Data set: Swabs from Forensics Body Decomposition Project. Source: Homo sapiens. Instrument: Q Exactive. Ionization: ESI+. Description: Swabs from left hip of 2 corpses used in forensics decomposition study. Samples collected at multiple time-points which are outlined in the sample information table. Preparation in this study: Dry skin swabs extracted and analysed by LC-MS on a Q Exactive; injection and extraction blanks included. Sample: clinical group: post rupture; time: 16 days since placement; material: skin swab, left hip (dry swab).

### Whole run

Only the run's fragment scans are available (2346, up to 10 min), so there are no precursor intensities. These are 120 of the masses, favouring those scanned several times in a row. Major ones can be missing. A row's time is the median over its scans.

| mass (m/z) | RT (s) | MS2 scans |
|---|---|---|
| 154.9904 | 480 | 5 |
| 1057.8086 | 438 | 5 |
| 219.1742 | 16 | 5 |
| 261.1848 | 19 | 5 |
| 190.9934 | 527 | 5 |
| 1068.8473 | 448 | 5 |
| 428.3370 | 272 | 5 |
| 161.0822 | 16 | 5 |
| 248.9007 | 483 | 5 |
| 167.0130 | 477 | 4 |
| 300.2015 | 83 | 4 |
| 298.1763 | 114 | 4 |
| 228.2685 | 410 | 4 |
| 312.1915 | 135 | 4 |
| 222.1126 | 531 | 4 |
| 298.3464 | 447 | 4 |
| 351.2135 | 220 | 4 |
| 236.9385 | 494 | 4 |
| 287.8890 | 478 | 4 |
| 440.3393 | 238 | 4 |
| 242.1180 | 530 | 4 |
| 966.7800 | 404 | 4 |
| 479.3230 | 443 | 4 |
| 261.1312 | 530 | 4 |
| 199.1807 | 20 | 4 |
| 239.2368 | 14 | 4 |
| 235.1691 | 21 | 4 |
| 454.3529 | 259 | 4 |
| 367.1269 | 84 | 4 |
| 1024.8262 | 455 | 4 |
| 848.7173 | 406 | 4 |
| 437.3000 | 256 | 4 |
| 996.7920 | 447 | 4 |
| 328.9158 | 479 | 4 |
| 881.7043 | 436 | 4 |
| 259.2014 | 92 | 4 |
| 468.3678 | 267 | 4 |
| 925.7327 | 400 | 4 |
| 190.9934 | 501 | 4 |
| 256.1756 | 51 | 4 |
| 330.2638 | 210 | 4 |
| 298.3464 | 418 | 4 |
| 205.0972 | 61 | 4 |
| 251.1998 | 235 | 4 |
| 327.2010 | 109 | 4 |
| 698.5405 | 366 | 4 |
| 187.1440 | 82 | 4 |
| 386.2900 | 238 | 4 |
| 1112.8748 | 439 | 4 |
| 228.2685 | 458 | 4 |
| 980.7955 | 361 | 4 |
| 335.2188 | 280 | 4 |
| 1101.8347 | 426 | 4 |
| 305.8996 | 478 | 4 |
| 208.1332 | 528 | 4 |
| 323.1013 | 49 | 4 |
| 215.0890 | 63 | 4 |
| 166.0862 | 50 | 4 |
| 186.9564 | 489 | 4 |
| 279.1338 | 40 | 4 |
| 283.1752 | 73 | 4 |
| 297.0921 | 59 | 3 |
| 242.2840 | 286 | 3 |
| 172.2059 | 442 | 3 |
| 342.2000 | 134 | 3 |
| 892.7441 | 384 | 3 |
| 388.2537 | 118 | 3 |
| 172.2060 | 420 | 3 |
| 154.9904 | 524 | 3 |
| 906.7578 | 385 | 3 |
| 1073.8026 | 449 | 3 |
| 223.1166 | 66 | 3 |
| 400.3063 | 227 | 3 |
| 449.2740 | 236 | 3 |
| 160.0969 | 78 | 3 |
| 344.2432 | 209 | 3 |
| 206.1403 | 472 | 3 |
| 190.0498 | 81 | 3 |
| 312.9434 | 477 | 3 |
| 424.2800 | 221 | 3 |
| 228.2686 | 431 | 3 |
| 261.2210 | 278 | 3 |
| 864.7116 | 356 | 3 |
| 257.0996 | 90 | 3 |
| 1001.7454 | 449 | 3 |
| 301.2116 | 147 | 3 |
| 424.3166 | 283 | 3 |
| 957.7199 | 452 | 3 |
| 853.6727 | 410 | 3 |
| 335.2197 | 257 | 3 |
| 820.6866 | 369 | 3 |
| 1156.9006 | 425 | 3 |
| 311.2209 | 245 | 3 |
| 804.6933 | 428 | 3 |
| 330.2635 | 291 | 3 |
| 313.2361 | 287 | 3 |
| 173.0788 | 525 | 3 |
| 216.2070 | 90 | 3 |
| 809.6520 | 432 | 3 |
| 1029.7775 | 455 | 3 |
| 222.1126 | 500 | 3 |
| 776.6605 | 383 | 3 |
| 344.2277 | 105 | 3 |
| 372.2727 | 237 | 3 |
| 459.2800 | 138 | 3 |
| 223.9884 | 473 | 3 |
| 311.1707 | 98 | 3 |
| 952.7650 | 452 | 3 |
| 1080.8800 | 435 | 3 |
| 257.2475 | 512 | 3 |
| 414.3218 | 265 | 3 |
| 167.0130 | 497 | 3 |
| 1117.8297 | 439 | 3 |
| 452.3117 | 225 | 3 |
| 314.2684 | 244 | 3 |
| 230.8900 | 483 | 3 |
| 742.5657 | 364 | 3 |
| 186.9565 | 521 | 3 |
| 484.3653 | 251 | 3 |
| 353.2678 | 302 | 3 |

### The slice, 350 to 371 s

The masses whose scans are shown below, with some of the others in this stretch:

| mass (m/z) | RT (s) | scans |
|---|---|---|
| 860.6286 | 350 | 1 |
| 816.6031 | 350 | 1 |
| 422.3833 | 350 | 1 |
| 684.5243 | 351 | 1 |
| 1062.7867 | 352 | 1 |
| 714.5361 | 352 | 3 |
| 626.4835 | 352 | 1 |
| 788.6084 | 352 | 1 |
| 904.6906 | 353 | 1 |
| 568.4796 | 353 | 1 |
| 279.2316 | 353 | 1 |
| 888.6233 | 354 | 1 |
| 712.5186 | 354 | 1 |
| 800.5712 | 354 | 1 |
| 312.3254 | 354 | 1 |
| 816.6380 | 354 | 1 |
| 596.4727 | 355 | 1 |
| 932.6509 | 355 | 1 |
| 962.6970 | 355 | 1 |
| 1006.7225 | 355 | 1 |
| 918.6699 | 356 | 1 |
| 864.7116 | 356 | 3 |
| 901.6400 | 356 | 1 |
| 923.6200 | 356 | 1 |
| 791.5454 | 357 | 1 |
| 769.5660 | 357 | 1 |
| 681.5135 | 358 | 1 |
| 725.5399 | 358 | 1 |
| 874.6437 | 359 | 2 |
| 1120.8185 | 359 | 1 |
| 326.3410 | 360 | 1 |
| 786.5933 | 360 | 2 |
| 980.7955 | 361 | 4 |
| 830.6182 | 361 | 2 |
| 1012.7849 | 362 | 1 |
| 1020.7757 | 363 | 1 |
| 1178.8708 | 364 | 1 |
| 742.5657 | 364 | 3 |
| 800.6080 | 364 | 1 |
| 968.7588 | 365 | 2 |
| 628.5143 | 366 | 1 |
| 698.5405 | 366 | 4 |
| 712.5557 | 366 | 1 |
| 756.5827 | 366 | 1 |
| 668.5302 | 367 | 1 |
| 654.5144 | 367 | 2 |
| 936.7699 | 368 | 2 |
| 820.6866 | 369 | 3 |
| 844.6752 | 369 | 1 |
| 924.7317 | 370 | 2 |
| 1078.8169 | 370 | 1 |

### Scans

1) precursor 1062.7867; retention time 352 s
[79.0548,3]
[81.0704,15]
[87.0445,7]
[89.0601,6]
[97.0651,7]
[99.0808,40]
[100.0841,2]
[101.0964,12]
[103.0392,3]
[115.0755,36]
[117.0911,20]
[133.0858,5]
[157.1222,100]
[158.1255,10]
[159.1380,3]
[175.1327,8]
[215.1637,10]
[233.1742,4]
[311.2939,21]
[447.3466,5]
Low-mass fragments fit 101.0964 C6H13O+, 99.0808 C6H11O+, 97.0651 C6H9O+, 89.0601 C4H9O2+, 87.0445 C4H7O2+, 81.0704 C6H9+. No formula scored well. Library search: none.

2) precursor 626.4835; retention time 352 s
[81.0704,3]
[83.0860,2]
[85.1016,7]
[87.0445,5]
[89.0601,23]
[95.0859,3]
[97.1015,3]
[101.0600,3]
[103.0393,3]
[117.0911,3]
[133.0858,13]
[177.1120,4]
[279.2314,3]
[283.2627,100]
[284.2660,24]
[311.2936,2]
[M+NH4]+ of C32H64O10; probably CCCCCCCCCCCCCCCC(=O)OCCOCCOCCOCCOCCOCCOCCOCCO or a near isomer. (p = 0.77). Class: Fatty Acyls.
Peak assignments: 283.2627 = C18H35O2+; 177.1120 = C8H17O4+; 133.0858 = C6H13O3+; 89.0601 = C4H9O2+; 87.0445 = C4H7O2+; 85.1016 = C6H13+

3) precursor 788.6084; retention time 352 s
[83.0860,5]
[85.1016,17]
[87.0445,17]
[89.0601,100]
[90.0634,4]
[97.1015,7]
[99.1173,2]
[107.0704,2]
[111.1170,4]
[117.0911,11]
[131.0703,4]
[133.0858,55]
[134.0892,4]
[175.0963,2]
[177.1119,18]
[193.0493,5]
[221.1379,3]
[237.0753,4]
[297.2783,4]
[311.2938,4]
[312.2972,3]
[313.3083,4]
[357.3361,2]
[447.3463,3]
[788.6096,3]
Tentatively CCCCCCCCCCCCCCCCOCCOCCOCCOCCOCCOCCOCCOCCOCCOCCOCCOCCO or a related isomer (C40H82O13, [M+NH4]+). (p = 0.52). Class: Organooxygen compounds.
Chance of each structure for C40H82O13 [M+NH4]+: CCCCCCCCCCCCCCCCOCCOCCOCCOCCOCCOCCOCCOCCOCCOCCOCCOCCO: 0.38; CCCCCCCCC(CCCCCC)COCCOCCOCCOCCOCCOCCOCCOCCOCCOCCOCCOCCO: 0.05; CCCCCCCCCCCCC(CC)COCCOCCOCCOCCOCCOCCOCCOCCOCCOCCOCCOCCO: 0.04; something else: 0.53
Peak assignments: 788.6096 = C40H86NO13+ precursor; 297.2783 = C19H37O2+; 237.0753 = C12H13O5+; 193.0493 = C10H9O4+; 177.1119 = C8H17O4+; 133.0858 = C6H13O3+; 131.0703 = C6H11O3+; 117.0911 = C6H13O2+; 111.1170 = C8H15+; 97.1015 = C7H13+; 89.0601 = C4H9O2+; 87.0445 = C4H7O2+; 85.1016 = C6H13+; 83.0860 = C6H11+

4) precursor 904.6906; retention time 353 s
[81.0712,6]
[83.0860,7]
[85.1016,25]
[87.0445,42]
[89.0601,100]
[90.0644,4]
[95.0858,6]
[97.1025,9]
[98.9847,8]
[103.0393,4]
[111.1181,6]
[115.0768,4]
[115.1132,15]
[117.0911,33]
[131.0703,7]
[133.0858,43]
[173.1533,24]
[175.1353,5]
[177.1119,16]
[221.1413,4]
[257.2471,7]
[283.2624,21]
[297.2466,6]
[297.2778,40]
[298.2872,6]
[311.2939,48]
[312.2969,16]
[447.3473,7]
Likely formula C46H94O15 ([M+NH4]+, ion C46H98NO15+). A better scan would help confirm this. (p = 0.70).
Peak assignments: 447.3473 = C28H47O4+; 311.2939 = C20H39O2+; 297.2778 = C19H37O2+; 283.2624 = C18H35O2+; 257.2471 = C16H33O2+; 177.1119 = C8H17O4+; 173.1533 = C10H21O2+; 133.0858 = C6H13O3+; 131.0703 = C6H11O3+; 117.0911 = C6H13O2+; 103.0393 = C4H7O3+; 95.0858 = C7H11+; 89.0601 = C4H9O2+; 87.0445 = C4H7O2+; 85.1016 = C6H13+; 83.0860 = C6H11+

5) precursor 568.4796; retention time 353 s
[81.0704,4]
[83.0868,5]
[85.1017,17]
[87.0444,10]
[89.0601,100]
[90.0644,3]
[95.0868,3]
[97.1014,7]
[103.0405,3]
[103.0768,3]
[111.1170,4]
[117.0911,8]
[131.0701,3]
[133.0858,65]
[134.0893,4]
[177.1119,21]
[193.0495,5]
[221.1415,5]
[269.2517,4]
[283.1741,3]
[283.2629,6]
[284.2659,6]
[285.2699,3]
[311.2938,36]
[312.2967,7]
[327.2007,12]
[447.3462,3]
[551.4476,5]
Tentatively CCCCCCCCCCCCCCCCOCCOCCOCCOCCOCCOCCOCCO or a related isomer (C30H62O8, [M+NH4]+). (p = 0.67).
Peak assignments: 327.2007 = C14H31O8+; 311.2938 = C20H39O2+; 283.2629 = C18H35O2+; 117.0911 = C6H13O2+; 97.1014 = C7H13+; 87.0444 = C4H7O2+; 85.1017 = C6H13+

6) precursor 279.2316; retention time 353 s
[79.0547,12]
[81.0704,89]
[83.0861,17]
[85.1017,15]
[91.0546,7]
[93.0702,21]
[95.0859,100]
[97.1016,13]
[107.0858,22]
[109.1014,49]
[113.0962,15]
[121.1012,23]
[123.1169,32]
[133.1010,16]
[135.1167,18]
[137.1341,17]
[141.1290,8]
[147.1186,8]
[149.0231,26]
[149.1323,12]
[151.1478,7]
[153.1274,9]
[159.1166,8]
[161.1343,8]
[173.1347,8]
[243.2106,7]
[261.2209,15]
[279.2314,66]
Probably FA 18:3, C18H30O2, as [M+H]+. (p = 0.82).
Peak assignments: 279.2314 = C18H31O2+ precursor; 261.2209 = C18H29O+ (H2O lost); 243.2106 = C18H27+ (2 H2O lost); 153.1274 = C10H17O+; 151.1478 = C11H19+; 149.1323 = C11H17+; 135.1167 = C10H15+; 133.1010 = C10H13+; 123.1169 = C9H15+; 121.1012 = C9H13+; 113.0962 = C7H13O+; 109.1014 = C8H13+; 107.0858 = C8H11+; 97.1016 = C7H13+; 95.0859 = C7H11+; 93.0702 = C7H9+; 91.0546 = C7H7+; 85.1017 = C6H13+; 83.0861 = C6H11+; 81.0704 = C6H9+; 79.0547 = C6H7+

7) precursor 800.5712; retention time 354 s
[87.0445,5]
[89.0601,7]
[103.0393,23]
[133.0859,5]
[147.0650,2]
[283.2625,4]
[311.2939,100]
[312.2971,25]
[M+NH4]+ of C40H78O14; probably CCCCCCCCCCCCCCCCCC(=O)OCCOCCOCCOCCOCCOCCOCCOCCOCCOCCOCC(=O)O or a near isomer. (p = 0.74). Class: Carboxylic acids and derivatives.
Peak assignments: 311.2939 = C20H39O2+; 283.2625 = C18H35O2+; 133.0859 = C6H13O3+; 103.0393 = C4H7O3+; 89.0601 = C4H9O2+; 87.0445 = C4H7O2+

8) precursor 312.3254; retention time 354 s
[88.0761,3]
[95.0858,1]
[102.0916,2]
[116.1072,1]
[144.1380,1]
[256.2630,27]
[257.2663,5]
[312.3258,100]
Likely formula C20H41NO ([M+H]+, ion C20H42NO+). (p = 0.99).
Chance of each structure for C20H41NO [M+H]+: Palmitamide, N-isobutyl-, CCCCCCCCCCCCCCCC(=O)NCC(C)C: 0.09; N-butylhexadecanamide, CCCCCCCCCCCCCCCC(=O)NCCCC: 0.08; something else: 0.83
Peak assignments: 312.3258 = C20H42NO+ precursor; 256.2630 = C16H34NO+ (C4H8 lost); 102.0916 = C5H12NO+; 88.0761 = C4H10NO+

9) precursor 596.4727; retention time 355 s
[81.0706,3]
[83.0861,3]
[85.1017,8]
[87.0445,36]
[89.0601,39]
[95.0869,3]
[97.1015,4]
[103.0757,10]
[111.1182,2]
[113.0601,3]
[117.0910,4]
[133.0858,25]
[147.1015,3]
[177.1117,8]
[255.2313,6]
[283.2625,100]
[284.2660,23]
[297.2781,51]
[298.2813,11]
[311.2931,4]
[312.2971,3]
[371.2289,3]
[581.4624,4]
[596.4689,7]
Likely formula C31H62O9 ([M+NH4]+, ion C31H66NO9+). A better scan would help confirm this. (p = 0.84).
Chance of each structure for C31H62O9 [M+NH4]+: CCCCCCCCCCCCCCCCC(=O)OCCOCCOCCOCCOCCOCCOCCO (in silico): 0.16; something else: 0.84
Peak assignments: 596.4689 = C31H66NO9+ precursor; 311.2931 = C20H39O2+; 297.2781 = C19H37O2+; 283.2625 = C18H35O2+; 255.2313 = C16H31O2+; 117.0910 = C6H13O2+; 103.0757 = C5H11O2+; 97.1015 = C7H13+; 87.0445 = C4H7O2+; 85.1017 = C6H13+

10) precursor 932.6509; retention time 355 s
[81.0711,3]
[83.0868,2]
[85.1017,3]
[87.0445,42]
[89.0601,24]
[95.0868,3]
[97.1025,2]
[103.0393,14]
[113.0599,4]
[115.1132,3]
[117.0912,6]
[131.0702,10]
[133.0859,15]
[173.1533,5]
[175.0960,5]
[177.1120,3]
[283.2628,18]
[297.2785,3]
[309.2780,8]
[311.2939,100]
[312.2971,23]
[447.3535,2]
Likely formula C46H90O17 ([M+NH4]+, ion C46H94NO17+). (p = 0.94).
Chance of each structure for C46H90O17 [M+NH4]+: CCCCCCCCCCCCCCCCCC(=O)OCCOCCOCCOCCOCCOCCOCCOCCOCCOCCOCCOCCOCCOCC(=O)O (in silico): 0.19; something else: 0.81
Peak assignments: 311.2939 = C20H39O2+; 309.2780 = C20H37O2+; 283.2628 = C18H35O2+; 175.0960 = C8H15O4+; 173.1533 = C10H21O2+; 133.0859 = C6H13O3+; 131.0702 = C6H11O3+; 117.0912 = C6H13O2+; 113.0599 = C6H9O2+; 103.0393 = C4H7O3+; 89.0601 = C4H9O2+; 87.0445 = C4H7O2+

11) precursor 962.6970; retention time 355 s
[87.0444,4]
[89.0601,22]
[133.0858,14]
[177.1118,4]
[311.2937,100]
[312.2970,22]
Likely formula C48H96O17 ([M+NH4]+, ion C48H100NO17+). (p = 0.93).
Chance of each structure for C48H96O17 [M+NH4]+: CCCCCCCCCCCCCCCCCC(=O)OCCOCCOCCOCCOCCOCCOCCOCCOCCOCCOCCOCCOCCOCCOCCO (in silico): 0.20; something else: 0.80
Peak assignments: 311.2937 = C20H39O2+; 133.0858 = C6H13O3+; 89.0601 = C4H9O2+

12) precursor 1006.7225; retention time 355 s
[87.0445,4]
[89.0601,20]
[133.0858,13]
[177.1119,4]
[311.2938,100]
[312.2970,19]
Likely formula C50H100O18 ([M+NH4]+, ion C50H104NO18+). (p = 0.93).
Chance of each structure for C50H100O18 [M+NH4]+: CCCCCCCCCCCCCCCCCC(=O)OCCOCCOCCOCCOCCOCCOCCOCCOCCOCCOCCOCCOCCOCCOCCOCCO (in silico): 0.21; something else: 0.79
Peak assignments: 311.2938 = C20H39O2+; 133.0858 = C6H13O3+; 89.0601 = C4H9O2+

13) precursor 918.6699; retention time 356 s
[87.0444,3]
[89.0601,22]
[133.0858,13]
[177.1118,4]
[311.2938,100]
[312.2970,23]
[M+NH4]+ of C46H92O16; probably CCCCCCCCCCCCCCCCCC(=O)OCCOCCOCCOCCOCCOCCOCCOCCOCCOCCOCCOCCOCCOCCO or a near isomer. (p = 0.70). Class: Fatty Acyls.
Peak assignments: 311.2938 = C20H39O2+; 133.0858 = C6H13O3+; 89.0601 = C4H9O2+

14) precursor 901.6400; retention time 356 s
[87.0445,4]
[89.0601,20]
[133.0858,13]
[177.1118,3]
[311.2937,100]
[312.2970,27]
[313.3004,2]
Appears at about the same time as scan 13, and together they fit one molecule, C46H92O16, as [M+NH4]+ there and [M+H]+ here. That would make the ion C46H93O16+.
Chance of each structure for C46H92O16 [M+H]+: CCCCCCCCCCCCCCCCCC(=O)OCCOCCOCCOCCOCCOCCOCCOCCOCCOCCOCCOCCOCCOCCO: 0.49; something else: 0.51
Peak assignments: 311.2937 = C20H39O2+; 133.0858 = C6H13O3+; 89.0601 = C4H9O2+; 87.0445 = C4H7O2+

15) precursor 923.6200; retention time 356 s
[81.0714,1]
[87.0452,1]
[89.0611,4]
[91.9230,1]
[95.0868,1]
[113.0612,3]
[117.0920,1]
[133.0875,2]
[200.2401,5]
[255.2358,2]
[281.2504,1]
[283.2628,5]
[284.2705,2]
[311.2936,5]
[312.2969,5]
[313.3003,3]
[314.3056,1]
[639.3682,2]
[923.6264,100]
Best ion formula, uncertain: C46H92NaO16+. Another ion of the same compound would help confirm this.

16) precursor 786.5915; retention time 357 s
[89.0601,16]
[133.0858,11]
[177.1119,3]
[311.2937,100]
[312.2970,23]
Tentatively CCCCCCCCCCCCCCCCCC(=O)OCCOCCOCCOCCOCCOCCOCCOCCOCCOCCOCCO or a related isomer (C40H80O13, [M+NH4]+). (p = 0.68). Class: Fatty Acyls.
Peak assignments: 311.2937 = C20H39O2+; 133.0858 = C6H13O3+; 89.0601 = C4H9O2+

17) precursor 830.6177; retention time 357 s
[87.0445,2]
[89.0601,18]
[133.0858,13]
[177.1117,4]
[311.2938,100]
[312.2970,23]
[M+NH4]+ of C42H84O14; probably CCCCCCCCCCCCCCCCCC(=O)OCCOCCOCCOCCOCCOCCOCCOCCOCCOCCOCCOCCO or a near isomer. (p = 0.73). Class: Fatty Acyls.
Peak assignments: 311.2938 = C20H39O2+; 133.0858 = C6H13O3+; 89.0601 = C4H9O2+

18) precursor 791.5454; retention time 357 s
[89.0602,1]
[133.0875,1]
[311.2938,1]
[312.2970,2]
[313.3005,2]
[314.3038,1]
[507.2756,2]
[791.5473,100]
Ion formula C40H80NaO13+; adduct and structure open. Another ion of the same compound would help confirm this.

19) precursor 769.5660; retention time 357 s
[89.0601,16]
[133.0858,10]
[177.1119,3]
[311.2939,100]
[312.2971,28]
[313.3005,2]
Comes out with scan 16, and the two masses fit one molecule, C40H80O13, as [M+NH4]+ there and [M+H]+ here. Tentatively CCCCCCCCCCCCCCCCCC(=O)OCCOCCOCCOCCOCCOCCOCCOCCOCCOCCOCCO or a related isomer (C40H80O13, [M+H]+). (p = 0.67).
Peak assignments: 311.2939 = C20H39O2+; 133.0858 = C6H13O3+; 89.0601 = C4H9O2+

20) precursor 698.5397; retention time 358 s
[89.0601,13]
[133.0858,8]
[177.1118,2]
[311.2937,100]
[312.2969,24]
[M+NH4]+ of C36H72O11; probably CCCCCCCCCCCCCCCCCC(=O)OCCOCCOCCOCCOCCOCCOCCOCCOCCO or a near isomer. (p = 0.74). Class: Fatty Acyls.
Peak assignments: 311.2937 = C20H39O2+; 133.0858 = C6H13O3+; 89.0601 = C4H9O2+

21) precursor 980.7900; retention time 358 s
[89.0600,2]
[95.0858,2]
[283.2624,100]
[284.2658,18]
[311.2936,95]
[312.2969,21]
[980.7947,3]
Tentatively CCCCCCCCCCCCCCCCCC(=O)OCCOCCOCCOCCOCCOCCOCCOCCOCCOCCOC(=O)CCCCCCCCCCCCCCC or a related isomer (C54H106O13, [M+NH4]+). (p = 0.60). Class: Glycerolipids.
Peak assignments: 980.7947 = C54H110NO13+ precursor; 311.2936 = C20H39O2+; 283.2624 = C18H35O2+

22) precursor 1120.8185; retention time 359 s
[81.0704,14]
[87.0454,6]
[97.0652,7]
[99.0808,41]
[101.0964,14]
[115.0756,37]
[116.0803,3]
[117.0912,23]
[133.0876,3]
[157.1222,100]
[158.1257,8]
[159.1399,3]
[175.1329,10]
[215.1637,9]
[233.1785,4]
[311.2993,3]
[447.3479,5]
Low-mass fragments fit 117.0912 C6H13O2+, 101.0964 C6H13O+, 99.0808 C6H11O+, 97.0652 C6H9O+, 81.0704 C6H9+. No formula scored well. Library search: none.

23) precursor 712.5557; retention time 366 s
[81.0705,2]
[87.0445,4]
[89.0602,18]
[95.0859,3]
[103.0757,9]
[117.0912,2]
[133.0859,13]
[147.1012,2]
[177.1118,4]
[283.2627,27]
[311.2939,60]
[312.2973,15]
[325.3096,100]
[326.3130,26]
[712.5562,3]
Likely formula C37H74O11 ([M+NH4]+, ion C37H78NO11+). (p = 0.98).
Chance of each structure for C37H74O11 [M+NH4]+: CCCCCCCCCCCCCCCCCC(=O)OCCOCCOCCOCCOCCOCCOCCOCCOCCOC: 0.24; CCCCCCCCCCCCCCCCCCC(=O)OCCOCCOCCOCCOCCOCCOCCOCCOCCO: 0.05; something else: 0.71
Peak assignments: 712.5562 = C37H78NO11+ precursor; 325.3096 = C21H41O2+; 311.2939 = C20H39O2+; 283.2627 = C18H35O2+; 103.0757 = C5H11O2+

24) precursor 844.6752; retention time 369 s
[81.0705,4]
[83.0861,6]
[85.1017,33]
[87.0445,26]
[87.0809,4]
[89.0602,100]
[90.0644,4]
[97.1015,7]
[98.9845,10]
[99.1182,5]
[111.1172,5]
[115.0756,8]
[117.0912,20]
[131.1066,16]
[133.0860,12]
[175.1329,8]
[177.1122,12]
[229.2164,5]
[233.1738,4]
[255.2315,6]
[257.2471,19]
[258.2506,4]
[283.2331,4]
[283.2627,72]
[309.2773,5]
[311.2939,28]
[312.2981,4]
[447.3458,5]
Likely formula C44H90O13 ([M+NH4]+, ion C44H94NO13+). (p = 0.97).
Peak assignments: 447.3458 = C28H47O4+; 311.2939 = C20H39O2+; 283.2627 = C18H35O2+; 257.2471 = C16H33O2+; 255.2315 = C16H31O2+; 229.2164 = C14H29O2+; 175.1329 = C9H19O3+; 131.1066 = C7H15O2+; 117.0912 = C6H13O2+; 115.0756 = C6H11O2+; 111.1172 = C8H15+; 97.1015 = C7H13+; 87.0445 = C4H7O2+; 85.1017 = C6H13+; 83.0861 = C6H11+

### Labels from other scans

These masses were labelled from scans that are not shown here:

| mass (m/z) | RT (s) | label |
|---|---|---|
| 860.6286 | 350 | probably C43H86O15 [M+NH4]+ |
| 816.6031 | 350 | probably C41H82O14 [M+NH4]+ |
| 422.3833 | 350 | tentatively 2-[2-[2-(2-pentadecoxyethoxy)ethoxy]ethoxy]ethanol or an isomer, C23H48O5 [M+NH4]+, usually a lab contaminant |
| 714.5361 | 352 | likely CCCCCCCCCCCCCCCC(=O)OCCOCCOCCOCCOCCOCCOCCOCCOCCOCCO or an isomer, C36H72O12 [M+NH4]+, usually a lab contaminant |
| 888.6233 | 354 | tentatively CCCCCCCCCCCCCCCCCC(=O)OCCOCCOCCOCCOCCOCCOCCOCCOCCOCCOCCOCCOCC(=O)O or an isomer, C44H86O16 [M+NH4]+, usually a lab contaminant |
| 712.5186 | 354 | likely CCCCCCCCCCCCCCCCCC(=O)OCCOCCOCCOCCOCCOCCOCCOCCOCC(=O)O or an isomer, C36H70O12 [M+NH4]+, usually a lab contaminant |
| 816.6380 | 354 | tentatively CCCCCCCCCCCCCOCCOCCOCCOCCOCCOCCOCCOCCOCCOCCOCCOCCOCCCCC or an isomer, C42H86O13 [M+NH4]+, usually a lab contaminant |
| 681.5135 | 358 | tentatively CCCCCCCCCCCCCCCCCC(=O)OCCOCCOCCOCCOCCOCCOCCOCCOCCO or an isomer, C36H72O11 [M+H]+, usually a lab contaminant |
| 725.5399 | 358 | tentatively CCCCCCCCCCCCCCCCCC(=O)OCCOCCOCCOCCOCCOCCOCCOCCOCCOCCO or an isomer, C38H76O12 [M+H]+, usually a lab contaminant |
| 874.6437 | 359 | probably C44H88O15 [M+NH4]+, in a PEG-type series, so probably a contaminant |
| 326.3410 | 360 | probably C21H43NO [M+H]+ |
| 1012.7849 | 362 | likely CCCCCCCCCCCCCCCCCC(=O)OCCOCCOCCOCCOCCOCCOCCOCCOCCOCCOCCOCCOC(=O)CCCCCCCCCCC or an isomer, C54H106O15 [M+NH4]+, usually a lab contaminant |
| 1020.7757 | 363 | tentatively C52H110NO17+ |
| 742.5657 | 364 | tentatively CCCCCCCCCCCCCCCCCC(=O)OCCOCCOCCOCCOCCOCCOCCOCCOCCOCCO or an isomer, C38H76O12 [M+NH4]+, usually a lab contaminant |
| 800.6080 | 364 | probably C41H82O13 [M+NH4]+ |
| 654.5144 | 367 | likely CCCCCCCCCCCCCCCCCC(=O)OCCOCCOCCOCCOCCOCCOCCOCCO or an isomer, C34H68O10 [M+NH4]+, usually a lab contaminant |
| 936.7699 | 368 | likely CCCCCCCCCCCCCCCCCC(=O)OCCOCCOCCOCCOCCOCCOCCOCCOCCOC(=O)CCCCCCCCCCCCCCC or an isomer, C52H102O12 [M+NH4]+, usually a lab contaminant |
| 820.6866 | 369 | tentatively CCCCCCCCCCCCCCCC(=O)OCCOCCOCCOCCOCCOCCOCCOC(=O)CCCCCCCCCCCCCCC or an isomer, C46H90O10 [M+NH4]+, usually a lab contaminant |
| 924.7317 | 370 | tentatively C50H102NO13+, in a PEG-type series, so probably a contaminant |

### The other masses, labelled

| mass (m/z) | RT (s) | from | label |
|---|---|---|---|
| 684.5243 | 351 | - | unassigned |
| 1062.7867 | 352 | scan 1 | unassigned |
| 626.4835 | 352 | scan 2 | likely CCCCCCCCCCCCCCCC(=O)OCCOCCOCCOCCOCCOCCOCCOCCO or an isomer, C32H64O10 [M+NH4]+, usually a lab contaminant |
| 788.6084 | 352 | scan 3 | tentatively CCCCCCCCCCCCCCCCOCCOCCOCCOCCOCCOCCOCCOCCOCCOCCOCCOCCO or an isomer, C40H82O13 [M+NH4]+, usually a lab contaminant |
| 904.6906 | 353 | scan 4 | probably C46H94O15 [M+NH4]+ |
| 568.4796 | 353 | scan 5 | tentatively CCCCCCCCCCCCCCCCOCCOCCOCCOCCOCCOCCOCCO or an isomer, C30H62O8 [M+NH4]+, usually a lab contaminant |
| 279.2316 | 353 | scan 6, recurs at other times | likely FA 18:3, C18H30O2 [M+H]+ (perhaps background, or a peak's tail) |
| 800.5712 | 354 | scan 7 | likely CCCCCCCCCCCCCCCCCC(=O)OCCOCCOCCOCCOCCOCCOCCOCCOCCOCCOCC(=O)O or an isomer, C40H78O14 [M+NH4]+, usually a lab contaminant |
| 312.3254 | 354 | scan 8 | probably C20H41NO [M+H]+ |
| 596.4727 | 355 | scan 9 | probably C31H62O9 [M+NH4]+ |
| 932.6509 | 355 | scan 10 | probably C46H90O17 [M+NH4]+ |
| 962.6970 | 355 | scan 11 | probably C48H96O17 [M+NH4]+, in a PEG-type series, so probably a contaminant |
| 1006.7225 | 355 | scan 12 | probably C50H100O18 [M+NH4]+, in a PEG-type series, so probably a contaminant |
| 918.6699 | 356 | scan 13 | likely CCCCCCCCCCCCCCCCCC(=O)OCCOCCOCCOCCOCCOCCOCCOCCOCCOCCOCCOCCOCCOCCO or an isomer, C46H92O16 [M+NH4]+, usually a lab contaminant |
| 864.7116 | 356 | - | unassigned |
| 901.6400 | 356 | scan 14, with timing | probably [M+H]+ of the molecule that gives 918.6699 (C46H92O16), usually a lab contaminant |
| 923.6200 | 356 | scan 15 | tentatively C46H92NaO16+ |
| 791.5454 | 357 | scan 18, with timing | probably [M+Na]+ of the molecule that gives 769.5660 (C40H80O13), usually a lab contaminant |
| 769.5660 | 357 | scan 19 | tentatively CCCCCCCCCCCCCCCCCC(=O)OCCOCCOCCOCCOCCOCCOCCOCCOCCOCCOCCO or an isomer, C40H80O13 [M+H]+, usually a lab contaminant |
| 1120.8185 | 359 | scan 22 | unassigned |
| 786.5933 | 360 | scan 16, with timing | probably [M+NH4]+ of the molecule that gives 769.5660 (C40H80O13), usually a lab contaminant |
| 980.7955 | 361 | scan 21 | tentatively CCCCCCCCCCCCCCCCCC(=O)OCCOCCOCCOCCOCCOCCOCCOCCOCCOCCOC(=O)CCCCCCCCCCCCCCC or an isomer, C54H106O13 [M+NH4]+, usually a lab contaminant |
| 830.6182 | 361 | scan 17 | likely CCCCCCCCCCCCCCCCCC(=O)OCCOCCOCCOCCOCCOCCOCCOCCOCCOCCOCCOCCO or an isomer, C42H84O14 [M+NH4]+, usually a lab contaminant |
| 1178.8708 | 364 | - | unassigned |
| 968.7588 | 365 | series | probably an ethoxylated polymer, one of a series with steps of C2H4O |
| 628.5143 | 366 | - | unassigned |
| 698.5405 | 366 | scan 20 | likely CCCCCCCCCCCCCCCCCC(=O)OCCOCCOCCOCCOCCOCCOCCOCCOCCO or an isomer, C36H72O11 [M+NH4]+, usually a lab contaminant |
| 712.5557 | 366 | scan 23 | probably C37H74O11 [M+NH4]+ |
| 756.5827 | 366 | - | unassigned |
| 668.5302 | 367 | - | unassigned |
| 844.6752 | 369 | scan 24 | probably C44H90O13 [M+NH4]+ |
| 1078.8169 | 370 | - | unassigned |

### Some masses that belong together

- At 356 s, 2 masses probably come from one molecule, likely CCCCCCCCCCCCCCCCCC(=O)OCCOCCOCCOCCOCCOCCOCCOCCOCCOCCOCCOCCOCCOCCO or an isomer (C46H92O16), usually a lab contaminant: 918.6699 [M+NH4]+ and 901.6400 [M+H]+.
- At 357 s, 3 masses probably come from one molecule, tentatively CCCCCCCCCCCCCCCCCC(=O)OCCOCCOCCOCCOCCOCCOCCOCCOCCOCCOCCO or an isomer (C40H80O13), usually a lab contaminant: 769.5660 [M+H]+, 791.5454 [M+Na]+ and 786.5933 [M+NH4]+.